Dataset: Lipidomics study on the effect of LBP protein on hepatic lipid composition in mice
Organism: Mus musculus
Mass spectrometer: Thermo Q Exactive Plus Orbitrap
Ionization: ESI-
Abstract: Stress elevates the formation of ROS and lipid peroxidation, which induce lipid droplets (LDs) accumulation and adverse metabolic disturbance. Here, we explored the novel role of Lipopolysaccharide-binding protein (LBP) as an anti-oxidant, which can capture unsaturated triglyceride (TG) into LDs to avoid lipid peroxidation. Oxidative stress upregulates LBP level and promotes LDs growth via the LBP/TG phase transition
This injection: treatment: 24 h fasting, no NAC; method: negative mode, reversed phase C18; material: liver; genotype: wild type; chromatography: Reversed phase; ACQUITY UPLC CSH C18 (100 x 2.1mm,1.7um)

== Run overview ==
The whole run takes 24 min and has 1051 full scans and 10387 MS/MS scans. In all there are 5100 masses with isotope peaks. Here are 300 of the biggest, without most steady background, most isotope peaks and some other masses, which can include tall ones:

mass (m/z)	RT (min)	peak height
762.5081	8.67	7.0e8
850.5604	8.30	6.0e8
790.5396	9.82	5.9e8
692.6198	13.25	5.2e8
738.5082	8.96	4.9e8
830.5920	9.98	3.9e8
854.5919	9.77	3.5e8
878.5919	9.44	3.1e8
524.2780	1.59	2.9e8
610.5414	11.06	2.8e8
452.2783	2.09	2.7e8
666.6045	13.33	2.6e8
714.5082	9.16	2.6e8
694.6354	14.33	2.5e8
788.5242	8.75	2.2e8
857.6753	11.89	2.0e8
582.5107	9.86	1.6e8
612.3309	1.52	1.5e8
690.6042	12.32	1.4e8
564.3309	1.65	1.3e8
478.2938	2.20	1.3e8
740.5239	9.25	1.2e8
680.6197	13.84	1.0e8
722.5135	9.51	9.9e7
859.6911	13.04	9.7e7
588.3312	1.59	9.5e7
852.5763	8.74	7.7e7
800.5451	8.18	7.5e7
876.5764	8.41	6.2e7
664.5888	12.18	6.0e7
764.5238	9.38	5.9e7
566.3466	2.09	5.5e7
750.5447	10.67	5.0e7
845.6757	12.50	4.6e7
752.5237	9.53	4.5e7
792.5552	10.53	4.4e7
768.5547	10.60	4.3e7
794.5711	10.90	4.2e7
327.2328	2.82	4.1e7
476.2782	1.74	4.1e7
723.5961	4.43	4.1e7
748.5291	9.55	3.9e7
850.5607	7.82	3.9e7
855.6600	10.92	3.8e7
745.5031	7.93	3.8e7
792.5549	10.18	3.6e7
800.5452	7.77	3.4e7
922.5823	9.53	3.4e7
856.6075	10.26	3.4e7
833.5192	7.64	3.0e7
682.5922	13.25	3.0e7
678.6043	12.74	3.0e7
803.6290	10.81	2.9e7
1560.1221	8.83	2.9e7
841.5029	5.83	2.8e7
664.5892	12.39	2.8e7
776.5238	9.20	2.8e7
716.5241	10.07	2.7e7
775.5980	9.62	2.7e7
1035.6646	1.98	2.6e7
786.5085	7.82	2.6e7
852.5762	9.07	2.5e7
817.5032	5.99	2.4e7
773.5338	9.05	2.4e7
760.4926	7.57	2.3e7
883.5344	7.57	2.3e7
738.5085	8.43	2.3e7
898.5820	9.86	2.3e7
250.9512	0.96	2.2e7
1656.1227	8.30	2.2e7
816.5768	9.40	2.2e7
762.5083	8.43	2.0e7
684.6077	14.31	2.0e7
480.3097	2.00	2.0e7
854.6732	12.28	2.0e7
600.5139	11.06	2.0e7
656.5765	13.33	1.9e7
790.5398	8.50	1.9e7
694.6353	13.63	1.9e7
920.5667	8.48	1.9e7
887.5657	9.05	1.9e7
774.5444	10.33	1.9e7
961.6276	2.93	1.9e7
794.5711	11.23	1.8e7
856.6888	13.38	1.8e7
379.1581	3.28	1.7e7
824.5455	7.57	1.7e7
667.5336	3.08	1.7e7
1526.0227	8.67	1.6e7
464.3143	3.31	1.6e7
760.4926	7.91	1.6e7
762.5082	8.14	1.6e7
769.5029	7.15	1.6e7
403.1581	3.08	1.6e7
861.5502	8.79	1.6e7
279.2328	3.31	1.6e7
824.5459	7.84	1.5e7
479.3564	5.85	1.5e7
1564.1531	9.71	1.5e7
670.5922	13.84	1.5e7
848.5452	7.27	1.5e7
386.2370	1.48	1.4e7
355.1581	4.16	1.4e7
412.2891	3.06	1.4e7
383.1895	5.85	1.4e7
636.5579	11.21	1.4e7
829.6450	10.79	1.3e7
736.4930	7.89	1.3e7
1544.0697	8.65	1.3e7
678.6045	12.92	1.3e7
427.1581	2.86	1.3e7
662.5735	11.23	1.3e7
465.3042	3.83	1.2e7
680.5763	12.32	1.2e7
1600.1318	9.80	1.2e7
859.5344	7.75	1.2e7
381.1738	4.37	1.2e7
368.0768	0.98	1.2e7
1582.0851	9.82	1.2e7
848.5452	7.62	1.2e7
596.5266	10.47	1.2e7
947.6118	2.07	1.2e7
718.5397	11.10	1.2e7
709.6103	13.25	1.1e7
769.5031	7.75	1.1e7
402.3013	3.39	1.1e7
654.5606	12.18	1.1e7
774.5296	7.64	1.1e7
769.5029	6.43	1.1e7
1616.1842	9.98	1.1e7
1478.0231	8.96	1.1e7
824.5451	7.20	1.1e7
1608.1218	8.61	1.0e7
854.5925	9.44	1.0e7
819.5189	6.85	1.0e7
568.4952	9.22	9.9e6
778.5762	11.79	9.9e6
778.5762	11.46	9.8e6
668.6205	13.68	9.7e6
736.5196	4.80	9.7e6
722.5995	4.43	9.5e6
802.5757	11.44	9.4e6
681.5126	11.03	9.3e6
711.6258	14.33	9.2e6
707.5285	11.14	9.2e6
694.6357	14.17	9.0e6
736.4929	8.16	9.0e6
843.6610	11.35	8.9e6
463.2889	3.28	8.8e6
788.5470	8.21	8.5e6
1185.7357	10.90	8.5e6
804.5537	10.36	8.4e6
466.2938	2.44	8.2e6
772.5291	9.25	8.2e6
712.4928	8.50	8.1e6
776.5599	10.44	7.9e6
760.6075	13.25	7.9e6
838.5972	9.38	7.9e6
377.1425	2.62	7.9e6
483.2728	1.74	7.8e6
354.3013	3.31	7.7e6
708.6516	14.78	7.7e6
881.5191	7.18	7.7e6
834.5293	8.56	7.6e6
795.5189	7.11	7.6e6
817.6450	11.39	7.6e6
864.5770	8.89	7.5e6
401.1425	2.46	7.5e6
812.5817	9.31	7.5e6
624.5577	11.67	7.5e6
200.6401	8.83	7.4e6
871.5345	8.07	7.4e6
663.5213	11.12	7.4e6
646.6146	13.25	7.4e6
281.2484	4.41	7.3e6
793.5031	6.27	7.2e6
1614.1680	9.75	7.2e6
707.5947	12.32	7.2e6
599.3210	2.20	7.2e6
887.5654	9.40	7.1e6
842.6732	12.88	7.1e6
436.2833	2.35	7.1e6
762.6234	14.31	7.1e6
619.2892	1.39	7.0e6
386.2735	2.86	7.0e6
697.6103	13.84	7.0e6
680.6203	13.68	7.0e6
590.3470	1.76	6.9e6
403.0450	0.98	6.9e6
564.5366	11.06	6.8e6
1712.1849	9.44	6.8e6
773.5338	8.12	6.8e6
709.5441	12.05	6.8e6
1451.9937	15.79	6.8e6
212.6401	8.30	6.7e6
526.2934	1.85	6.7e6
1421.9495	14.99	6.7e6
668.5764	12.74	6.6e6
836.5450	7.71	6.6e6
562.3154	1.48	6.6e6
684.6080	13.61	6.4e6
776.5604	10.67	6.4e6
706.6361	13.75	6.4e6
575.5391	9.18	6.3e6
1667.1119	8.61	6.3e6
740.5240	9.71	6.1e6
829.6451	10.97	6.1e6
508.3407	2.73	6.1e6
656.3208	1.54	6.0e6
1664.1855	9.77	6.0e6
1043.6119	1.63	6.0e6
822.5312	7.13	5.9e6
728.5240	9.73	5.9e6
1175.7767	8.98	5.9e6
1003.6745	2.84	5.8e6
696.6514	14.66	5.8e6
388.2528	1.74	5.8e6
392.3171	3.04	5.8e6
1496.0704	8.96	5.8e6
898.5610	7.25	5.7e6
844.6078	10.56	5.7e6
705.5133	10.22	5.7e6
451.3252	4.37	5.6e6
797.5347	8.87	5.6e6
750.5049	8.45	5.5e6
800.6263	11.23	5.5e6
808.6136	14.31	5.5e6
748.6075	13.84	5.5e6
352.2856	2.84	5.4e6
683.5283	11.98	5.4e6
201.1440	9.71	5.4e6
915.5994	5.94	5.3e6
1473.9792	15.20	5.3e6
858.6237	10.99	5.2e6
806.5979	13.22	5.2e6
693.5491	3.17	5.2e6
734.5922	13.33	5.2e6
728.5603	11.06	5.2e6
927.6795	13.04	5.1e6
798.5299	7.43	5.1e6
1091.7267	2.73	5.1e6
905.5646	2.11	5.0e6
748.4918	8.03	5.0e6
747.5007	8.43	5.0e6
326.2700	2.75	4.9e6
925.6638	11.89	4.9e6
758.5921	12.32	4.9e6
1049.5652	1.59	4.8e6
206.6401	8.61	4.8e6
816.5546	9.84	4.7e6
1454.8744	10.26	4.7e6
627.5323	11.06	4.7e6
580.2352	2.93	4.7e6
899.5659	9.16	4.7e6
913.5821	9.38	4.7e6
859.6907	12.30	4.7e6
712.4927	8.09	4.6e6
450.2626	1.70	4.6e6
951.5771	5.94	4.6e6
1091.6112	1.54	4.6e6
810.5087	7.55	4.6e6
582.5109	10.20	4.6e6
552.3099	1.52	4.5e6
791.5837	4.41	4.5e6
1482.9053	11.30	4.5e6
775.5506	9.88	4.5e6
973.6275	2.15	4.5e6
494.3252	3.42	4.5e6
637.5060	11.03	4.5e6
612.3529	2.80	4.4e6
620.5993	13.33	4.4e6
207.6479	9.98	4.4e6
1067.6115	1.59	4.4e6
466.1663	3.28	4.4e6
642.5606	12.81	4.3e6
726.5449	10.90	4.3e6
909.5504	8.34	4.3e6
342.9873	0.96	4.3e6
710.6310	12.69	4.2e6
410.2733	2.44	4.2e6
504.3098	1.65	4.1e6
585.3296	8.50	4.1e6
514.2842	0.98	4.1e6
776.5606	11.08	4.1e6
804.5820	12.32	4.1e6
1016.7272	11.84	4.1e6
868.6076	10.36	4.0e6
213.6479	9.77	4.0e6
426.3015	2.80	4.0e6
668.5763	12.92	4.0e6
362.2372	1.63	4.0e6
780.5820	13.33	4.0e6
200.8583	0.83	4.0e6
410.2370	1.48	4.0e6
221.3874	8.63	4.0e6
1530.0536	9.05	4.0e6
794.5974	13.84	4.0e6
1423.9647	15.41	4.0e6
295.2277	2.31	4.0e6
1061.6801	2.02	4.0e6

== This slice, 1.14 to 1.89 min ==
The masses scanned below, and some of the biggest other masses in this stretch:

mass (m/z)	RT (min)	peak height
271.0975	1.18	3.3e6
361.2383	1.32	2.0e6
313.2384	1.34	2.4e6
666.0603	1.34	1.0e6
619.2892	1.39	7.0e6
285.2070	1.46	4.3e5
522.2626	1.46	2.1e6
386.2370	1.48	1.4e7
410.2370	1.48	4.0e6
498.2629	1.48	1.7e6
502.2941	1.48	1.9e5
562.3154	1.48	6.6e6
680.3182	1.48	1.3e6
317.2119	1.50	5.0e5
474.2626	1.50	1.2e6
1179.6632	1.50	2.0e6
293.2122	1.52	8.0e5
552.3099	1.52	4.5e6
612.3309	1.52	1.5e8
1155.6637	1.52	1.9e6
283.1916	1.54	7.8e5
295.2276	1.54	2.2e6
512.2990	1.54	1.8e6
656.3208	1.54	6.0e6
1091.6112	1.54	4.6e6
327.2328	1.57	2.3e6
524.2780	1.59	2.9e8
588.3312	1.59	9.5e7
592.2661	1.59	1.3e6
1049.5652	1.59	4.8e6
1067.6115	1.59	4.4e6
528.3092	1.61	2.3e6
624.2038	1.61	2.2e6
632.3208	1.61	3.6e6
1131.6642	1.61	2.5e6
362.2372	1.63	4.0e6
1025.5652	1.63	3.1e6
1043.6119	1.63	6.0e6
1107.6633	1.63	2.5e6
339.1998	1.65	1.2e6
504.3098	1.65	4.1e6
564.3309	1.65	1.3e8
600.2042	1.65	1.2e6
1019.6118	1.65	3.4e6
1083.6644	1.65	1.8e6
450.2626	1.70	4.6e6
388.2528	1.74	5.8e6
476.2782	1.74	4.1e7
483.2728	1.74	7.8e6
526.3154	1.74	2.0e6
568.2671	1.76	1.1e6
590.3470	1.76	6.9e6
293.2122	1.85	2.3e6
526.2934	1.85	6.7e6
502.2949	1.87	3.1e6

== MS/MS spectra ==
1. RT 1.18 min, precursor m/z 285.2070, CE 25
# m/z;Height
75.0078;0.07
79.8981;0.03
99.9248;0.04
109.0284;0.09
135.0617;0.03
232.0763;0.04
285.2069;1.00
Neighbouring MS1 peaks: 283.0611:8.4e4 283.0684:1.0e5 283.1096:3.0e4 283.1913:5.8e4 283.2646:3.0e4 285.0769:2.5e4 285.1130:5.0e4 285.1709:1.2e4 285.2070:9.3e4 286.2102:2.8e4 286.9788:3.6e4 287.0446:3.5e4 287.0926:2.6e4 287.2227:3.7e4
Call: Best ion formula, uncertain: C16H29O4-.

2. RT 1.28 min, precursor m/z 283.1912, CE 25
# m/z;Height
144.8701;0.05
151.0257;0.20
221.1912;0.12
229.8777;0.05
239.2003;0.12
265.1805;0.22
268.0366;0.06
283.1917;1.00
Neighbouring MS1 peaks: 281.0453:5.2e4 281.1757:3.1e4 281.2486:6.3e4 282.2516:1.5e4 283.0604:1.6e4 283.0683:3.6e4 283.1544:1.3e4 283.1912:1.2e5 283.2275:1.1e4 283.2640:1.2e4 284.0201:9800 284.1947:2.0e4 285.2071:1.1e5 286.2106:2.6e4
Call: Likely formula C16H28O4 ([M-H]-, ion C16H27O4-).

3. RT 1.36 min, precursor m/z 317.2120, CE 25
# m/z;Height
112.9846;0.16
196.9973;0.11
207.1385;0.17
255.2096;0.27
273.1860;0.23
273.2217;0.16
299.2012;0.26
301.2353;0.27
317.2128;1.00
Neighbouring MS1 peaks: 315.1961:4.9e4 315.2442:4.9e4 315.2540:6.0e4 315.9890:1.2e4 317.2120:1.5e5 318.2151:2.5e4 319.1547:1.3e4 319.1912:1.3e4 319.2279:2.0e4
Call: Ion formula C20H29O3-; adduct and structure open. Estimated probability 0.99.
Fragment ions: 207.1385: C13H19O2-; 273.1860: C18H25O2-; 273.2217: C19H29O-; 299.2012: C20H27O2-; 317.2128: precursor

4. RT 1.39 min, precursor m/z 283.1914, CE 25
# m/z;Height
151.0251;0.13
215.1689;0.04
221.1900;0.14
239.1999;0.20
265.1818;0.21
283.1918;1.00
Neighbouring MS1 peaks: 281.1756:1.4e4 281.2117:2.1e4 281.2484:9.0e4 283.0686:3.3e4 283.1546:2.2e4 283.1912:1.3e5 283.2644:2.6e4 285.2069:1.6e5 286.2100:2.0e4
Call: Ion formula C16H27O4-; adduct and structure open. This scan alone may not settle the call.

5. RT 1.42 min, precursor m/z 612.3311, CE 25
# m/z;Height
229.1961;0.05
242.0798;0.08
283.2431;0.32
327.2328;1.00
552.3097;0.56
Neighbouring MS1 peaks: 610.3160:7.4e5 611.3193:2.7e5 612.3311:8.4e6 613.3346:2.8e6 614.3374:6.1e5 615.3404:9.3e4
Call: [M+HCOO]- of LPC 22:6, C30H50NO7P (rule-based lipid annotation).
Fragment ions: 229.1961: C17H25-; 242.0798: C7H17NO6P-; 283.2431: C21H31-; 327.2328: C22H31O2-; 552.3097: C29H47NO7P-

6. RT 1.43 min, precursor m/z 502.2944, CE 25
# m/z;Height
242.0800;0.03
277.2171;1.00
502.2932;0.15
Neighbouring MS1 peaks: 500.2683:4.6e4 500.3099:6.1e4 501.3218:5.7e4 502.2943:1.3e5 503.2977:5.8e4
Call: Likely formula C25H46NO7P ([M-H]-, ion C25H45NO7P-). Estimated probability 0.99. Likely class: Glycerophospholipids.
Fragment ions: 277.2171: C18H29O2-; 502.2932: precursor
Ranked candidates for C25H46NO7P [M-H]-: CCC=CCC=CCC=CCCCCCCCC(=O)OCC(O)COP(=O)(O)OCCN(C)C: 43%; not listed: 57%

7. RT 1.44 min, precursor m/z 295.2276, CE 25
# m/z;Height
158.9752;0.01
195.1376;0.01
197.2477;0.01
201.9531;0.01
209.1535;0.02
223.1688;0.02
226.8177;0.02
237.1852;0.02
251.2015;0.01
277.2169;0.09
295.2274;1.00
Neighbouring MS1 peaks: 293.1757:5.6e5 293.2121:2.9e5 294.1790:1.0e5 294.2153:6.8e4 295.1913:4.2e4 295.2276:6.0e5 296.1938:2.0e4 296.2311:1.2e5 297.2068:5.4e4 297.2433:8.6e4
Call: Ion formula C18H31O3-; adduct and structure open. Estimated probability 1.00. Likely class: Fatty Acyls.
Fragment ions: 209.1535: C13H21O2-; 237.1852: C15H25O2-; 251.2015: C16H27O2-; 277.2169: C18H29O2-; 295.2274: precursor

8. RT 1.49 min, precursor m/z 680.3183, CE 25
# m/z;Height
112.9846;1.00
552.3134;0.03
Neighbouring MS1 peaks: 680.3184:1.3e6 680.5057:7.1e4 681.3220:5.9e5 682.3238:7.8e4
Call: Comes out with scan 5, and together they fit one molecule, C30H50NO7P, as [M+HCOO]- there and [M+HCOO+HCOONa]- here. So this ion is probably C32H52NNaO11P-.
Fragment ions: 112.9846: C2H2NaO4-

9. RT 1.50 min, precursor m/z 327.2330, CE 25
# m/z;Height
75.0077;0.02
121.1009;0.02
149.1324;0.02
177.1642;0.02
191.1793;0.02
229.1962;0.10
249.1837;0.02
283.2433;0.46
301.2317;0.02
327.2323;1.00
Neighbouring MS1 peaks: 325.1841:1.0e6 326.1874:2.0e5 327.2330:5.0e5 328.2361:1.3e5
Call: Comes out with scan 5, whose fragments include this mass, so it may be a piece formed before the scan. From this scan alone: Ion formula C22H31O2-; adduct and structure open. Possibly formed in the source. Estimated probability 0.97.
Fragment ions: 177.1642: C13H21-; 229.1962: C17H25-; 283.2433: C21H31-; 327.2323: precursor

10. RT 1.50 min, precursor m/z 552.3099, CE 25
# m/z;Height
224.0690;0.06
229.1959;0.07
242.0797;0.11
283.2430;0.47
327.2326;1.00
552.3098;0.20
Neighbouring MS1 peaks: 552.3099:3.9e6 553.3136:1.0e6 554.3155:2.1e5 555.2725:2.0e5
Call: Appears at about the same time as scan 5, whose fragments include this mass, so it may be a piece formed before the scan. From this scan alone: Ion formula C29H47NO7P-; adduct and structure open. Estimated probability 0.97. Likely class: Glycerophospholipids.
Fragment ions: 224.0690: C7H15NO5P-; 229.1959: C17H25-; 242.0797: C7H17NO6P-; 283.2430: C21H31-; 327.2326: C22H31O2-; 552.3098: precursor

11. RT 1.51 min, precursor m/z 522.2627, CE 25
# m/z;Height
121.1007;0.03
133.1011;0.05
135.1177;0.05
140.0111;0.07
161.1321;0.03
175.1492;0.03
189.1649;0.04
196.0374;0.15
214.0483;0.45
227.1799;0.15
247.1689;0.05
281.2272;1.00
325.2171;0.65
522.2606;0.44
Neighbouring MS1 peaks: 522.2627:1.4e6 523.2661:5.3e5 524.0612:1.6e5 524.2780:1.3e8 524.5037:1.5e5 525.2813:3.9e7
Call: A weak lead: LPE 22:7, C27H42NO7P, [M-H]-. Estimated probability 0.57.
Fragment ions: 135.1177: C10H15-; 140.0111: C2H7NO4P-; 189.1649: C14H21-; 196.0374: C5H11NO5P-; 214.0483: C5H13NO6P-; 227.1799: C17H23-; 281.2272: C21H29-; 325.2171: C22H29O2-; 522.2606: precursor

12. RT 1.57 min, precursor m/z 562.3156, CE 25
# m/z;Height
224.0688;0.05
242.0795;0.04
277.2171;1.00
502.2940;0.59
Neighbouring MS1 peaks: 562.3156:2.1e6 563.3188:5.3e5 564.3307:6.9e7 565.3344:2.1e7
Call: Level 3: LPC 18:3 | C26H48NO7P | [M+HCOO]-.
Fragment ions: 224.0688: C7H15NO5P-; 277.2171: C18H29O2-; 502.2940: C25H45NO7P-

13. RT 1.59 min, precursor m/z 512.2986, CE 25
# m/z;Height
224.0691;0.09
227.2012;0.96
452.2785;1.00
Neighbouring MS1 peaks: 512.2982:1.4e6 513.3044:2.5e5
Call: Level 3: LPC 14:0 | C22H46NO7P | [M+HCOO]-. Branching and the place of the chain on the backbone are not determined.
Fragment ions: 224.0691: C7H15NO5P-; 227.2012: C14H27O2-; 452.2785: C21H43NO7P-

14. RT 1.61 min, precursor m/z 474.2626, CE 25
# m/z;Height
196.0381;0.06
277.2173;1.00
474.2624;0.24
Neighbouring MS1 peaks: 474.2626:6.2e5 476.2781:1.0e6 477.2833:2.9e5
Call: Lipid: LPE 18:3 (C23H42NO7P, [M-H]-). The chain is known only by its carbons and double bonds.
Fragment ions: 196.0381: C5H11NO5P-; 277.2173: C18H29O2-; 474.2624: precursor

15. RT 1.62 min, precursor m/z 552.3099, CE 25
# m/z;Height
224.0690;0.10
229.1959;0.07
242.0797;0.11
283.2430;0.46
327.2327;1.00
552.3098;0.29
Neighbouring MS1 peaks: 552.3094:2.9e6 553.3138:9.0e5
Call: Comes out with scan 5, whose fragments include this mass, so it may be a piece broken off in the ion source. Without that clue: Ion formula C29H47NO7P-; adduct and structure open. Estimated probability 0.97. Likely class: Glycerophospholipids.
Fragment ions: 224.0690: C7H15NO5P-; 229.1959: C17H25-; 242.0797: C7H17NO6P-; 283.2430: C21H31-; 327.2327: C22H31O2-; 552.3098: precursor

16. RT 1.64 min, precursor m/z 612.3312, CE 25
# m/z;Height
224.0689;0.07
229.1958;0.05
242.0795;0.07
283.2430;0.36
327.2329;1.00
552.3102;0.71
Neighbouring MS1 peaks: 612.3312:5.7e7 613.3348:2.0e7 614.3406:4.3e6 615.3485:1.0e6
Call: Level 3: LPC 22:6 | C30H50NO7P | [M+HCOO]-. Double-bond position and branching are not determined.
Fragment ions: 224.0689: C7H15NO5P-; 229.1958: C17H25-; 242.0795: C7H17NO6P-; 283.2430: C21H31-; 327.2329: C22H31O2-; 552.3102: C29H47NO7P-

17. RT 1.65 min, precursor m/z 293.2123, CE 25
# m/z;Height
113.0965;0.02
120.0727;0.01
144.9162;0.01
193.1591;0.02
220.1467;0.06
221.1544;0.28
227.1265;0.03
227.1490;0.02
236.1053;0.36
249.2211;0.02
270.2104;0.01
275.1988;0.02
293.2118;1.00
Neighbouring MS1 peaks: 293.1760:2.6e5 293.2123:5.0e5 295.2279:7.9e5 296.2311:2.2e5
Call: Ion formula C18H29O3-; adduct and structure open. This scan alone may not settle the call.

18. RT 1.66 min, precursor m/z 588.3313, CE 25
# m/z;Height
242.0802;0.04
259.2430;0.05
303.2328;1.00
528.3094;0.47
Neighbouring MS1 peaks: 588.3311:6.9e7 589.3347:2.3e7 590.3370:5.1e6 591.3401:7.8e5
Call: LPC 20:4, C28H50NO7P, [M+HCOO]-; lysophosphatidylcholine by its class-specific fragments.
Fragment ions: 242.0802: C7H17NO6P-; 259.2430: C19H31-; 303.2328: C20H31O2-; 528.3094: C27H47NO7P-

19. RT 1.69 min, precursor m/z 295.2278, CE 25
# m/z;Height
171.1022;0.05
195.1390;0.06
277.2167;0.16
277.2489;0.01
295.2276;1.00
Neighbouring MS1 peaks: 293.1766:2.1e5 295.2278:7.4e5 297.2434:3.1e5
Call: Ion formula C18H31O3-; adduct and structure open. Estimated probability 1.00. Likely class: Fatty Acyls.
Fragment ions: 171.1022: C9H15O3-; 195.1390: C12H19O2-; 277.2167: C18H29O2-; 295.2276: precursor

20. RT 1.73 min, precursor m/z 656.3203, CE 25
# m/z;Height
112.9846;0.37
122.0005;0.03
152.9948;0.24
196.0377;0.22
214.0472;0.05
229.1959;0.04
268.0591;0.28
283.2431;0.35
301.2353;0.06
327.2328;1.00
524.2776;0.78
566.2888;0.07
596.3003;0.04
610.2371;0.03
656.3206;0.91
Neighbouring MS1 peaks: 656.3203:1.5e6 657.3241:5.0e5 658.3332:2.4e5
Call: Elutes with scan 18, and the two masses fit one molecule, C28H50NO7P, as [M+HCOO]- there and [M+HCOO+HCOONa]- here. So this ion is probably C30H52NNaO11P-.
Fragment ions: 112.9846: C2H2NaO4-; 283.2431: C21H31-; 327.2328: C22H31O2-; 524.2776: C27H43NO7P-; 566.2888: C29H45NO8P-; 596.3003: C30H47NO9P-; 656.3206: precursor

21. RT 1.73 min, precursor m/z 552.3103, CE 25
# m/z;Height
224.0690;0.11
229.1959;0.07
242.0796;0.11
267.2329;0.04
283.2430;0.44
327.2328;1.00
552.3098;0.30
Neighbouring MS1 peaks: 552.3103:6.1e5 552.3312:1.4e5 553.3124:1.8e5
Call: This mass peaks at the same time as that of scan 5, whose fragments include this mass, so it may be a piece formed before the scan. Going by this scan only: Ion formula C29H47NO7P-; adduct and structure open. Estimated probability 0.97. Likely class: Glycerophospholipids.
Fragment ions: 224.0690: C7H15NO5P-; 229.1959: C17H25-; 242.0796: C7H17NO6P-; 283.2430: C21H31-; 327.2328: C22H31O2-; 552.3098: precursor

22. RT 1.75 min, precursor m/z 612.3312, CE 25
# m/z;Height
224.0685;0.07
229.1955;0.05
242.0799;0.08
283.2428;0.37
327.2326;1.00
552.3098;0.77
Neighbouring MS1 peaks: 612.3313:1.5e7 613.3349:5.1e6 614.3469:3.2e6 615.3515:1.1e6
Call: Level 3: LPC 22:6 | C30H50NO7P | [M+HCOO]-.
Fragment ions: 224.0685: C7H15NO5P-; 229.1955: C17H25-; 242.0799: C7H17NO6P-; 283.2428: C21H31-; 327.2326: C22H31O2-; 552.3098: C29H47NO7P-

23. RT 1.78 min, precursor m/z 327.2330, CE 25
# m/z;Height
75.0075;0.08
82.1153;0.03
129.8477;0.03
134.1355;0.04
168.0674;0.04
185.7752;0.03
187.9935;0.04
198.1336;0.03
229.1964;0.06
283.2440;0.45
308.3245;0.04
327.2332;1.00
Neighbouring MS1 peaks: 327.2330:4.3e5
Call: This mass peaks at the same time as that of scan 5, which has this ion among its fragments, so it may be a piece formed before the scan. From this scan alone: Best ion formula, uncertain: C22H31O2-. Possibly formed in the source.

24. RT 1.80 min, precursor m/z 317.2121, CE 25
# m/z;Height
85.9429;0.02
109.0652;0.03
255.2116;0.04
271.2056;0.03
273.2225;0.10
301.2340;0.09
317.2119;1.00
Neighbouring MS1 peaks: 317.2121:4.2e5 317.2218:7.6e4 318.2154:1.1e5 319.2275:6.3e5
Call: Ion formula C20H29O3-; adduct and structure open. Estimated probability 0.96.
Fragment ions: 109.0652: C7H9O-; 255.2116: C19H27-; 271.2056: C19H27O-; 273.2225: C19H29O-; 317.2119: precursor

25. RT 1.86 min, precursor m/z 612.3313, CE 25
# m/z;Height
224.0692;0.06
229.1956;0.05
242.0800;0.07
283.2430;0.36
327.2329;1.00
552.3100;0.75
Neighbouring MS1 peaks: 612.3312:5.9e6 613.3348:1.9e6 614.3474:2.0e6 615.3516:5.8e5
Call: LPC 22:6, C30H50NO7P, [M+HCOO]-; lysophosphatidylcholine by its class-specific fragments.
Fragment ions: 224.0692: C7H15NO5P-; 229.1956: C17H25-; 242.0800: C7H17NO6P-; 283.2430: C21H31-; 327.2329: C22H31O2-; 552.3100: C29H47NO7P-

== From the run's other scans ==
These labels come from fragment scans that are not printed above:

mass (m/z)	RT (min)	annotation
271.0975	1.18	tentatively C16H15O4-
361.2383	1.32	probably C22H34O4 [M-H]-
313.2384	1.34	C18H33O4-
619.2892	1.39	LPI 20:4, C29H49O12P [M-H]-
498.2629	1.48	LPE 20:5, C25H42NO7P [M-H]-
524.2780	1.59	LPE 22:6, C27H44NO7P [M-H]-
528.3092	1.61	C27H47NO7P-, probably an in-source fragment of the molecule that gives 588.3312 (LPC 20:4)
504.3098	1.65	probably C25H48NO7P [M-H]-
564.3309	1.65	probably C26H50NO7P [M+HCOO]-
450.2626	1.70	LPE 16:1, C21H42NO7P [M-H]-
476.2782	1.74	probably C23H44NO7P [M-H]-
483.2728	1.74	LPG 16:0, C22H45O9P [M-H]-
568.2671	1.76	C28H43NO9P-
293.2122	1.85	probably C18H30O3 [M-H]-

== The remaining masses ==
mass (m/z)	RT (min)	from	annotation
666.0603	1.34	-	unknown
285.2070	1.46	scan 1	tentatively C16H29O4-
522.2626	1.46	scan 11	tentatively LPE 22:7, C27H42NO7P [M-H]-
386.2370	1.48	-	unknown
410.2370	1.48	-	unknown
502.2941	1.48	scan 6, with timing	C25H45NO7P-, probably an in-source fragment of the molecule that gives 562.3154 (LPC 18:3)
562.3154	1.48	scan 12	LPC 18:3, C26H48NO7P [M+HCOO]-
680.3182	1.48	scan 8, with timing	probably [M+HCOO+HCOONa]- of the molecule that gives 612.3309 (LPC 22:6)
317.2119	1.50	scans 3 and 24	C20H29O3-
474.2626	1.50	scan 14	LPE 18:3, C23H42NO7P [M-H]-
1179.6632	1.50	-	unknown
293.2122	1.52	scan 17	probably C18H29O3-
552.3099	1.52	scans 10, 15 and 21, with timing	C29H47NO7P-, probably an in-source fragment of the molecule that gives 612.3309 (LPC 22:6)
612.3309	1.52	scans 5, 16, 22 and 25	LPC 22:6, C30H50NO7P [M+HCOO]-
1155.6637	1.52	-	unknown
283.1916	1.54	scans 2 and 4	probably C16H28O4 [M-H]-
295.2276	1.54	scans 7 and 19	C18H31O3-
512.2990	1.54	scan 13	LPC 14:0, C22H46NO7P [M+HCOO]-
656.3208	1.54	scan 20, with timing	probably [M+HCOO+HCOONa]- of the molecule that gives 588.3312 (LPC 20:4)
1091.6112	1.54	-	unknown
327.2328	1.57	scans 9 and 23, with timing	C22H31O2-, probably an in-source fragment of the molecule that gives 612.3309 (LPC 22:6)
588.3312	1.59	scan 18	LPC 20:4, C28H50NO7P [M+HCOO]-
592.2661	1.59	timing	probably [M-H+HCOONa]- of the molecule that gives 524.2780 (LPE 22:6)
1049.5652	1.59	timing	probably [2M-H]- of the molecule that gives 524.2780 (LPE 22:6)
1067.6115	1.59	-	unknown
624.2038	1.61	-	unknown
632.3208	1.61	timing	probably [M+HCOO+HCOONa]- of the molecule that gives 564.3309 (C26H50NO7P)
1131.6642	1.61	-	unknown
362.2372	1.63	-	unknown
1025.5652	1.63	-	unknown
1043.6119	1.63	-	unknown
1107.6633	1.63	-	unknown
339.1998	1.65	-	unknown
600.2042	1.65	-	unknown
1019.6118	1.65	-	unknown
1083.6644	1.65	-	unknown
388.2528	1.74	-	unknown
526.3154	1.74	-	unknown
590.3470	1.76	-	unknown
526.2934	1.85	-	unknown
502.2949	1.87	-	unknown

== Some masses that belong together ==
- At 1.48 min, 2 masses probably come from one molecule, LPC 18:3 (C26H48NO7P): 562.3154 [M+HCOO]- and 502.2941 fragment.
- At 1.52 min, 4 masses probably come from one molecule, LPC 22:6 (C30H50NO7P): 612.3309 [M+HCOO]-, 680.3182 [M+HCOO+HCOONa]-, 327.2328 fragment and 552.3099 fragment.
- At 1.59 min, 3 masses probably come from one molecule, LPC 20:4 (C28H50NO7P): 588.3312 [M+HCOO]-, 656.3208 [M+HCOO+HCOONa]- and 528.3092 fragment.
- At 1.59 min, 3 masses probably come from one molecule, LPE 22:6 (C27H44NO7P): 524.2780 [M-H]-, 592.2661 [M-H+HCOONa]- and 1049.5652 [2M-H]-.
- At 1.65 min, 2 masses probably come from one molecule, C26H50NO7P: 564.3309 [M+HCOO]- and 632.3208 [M+HCOO+HCOONa]-.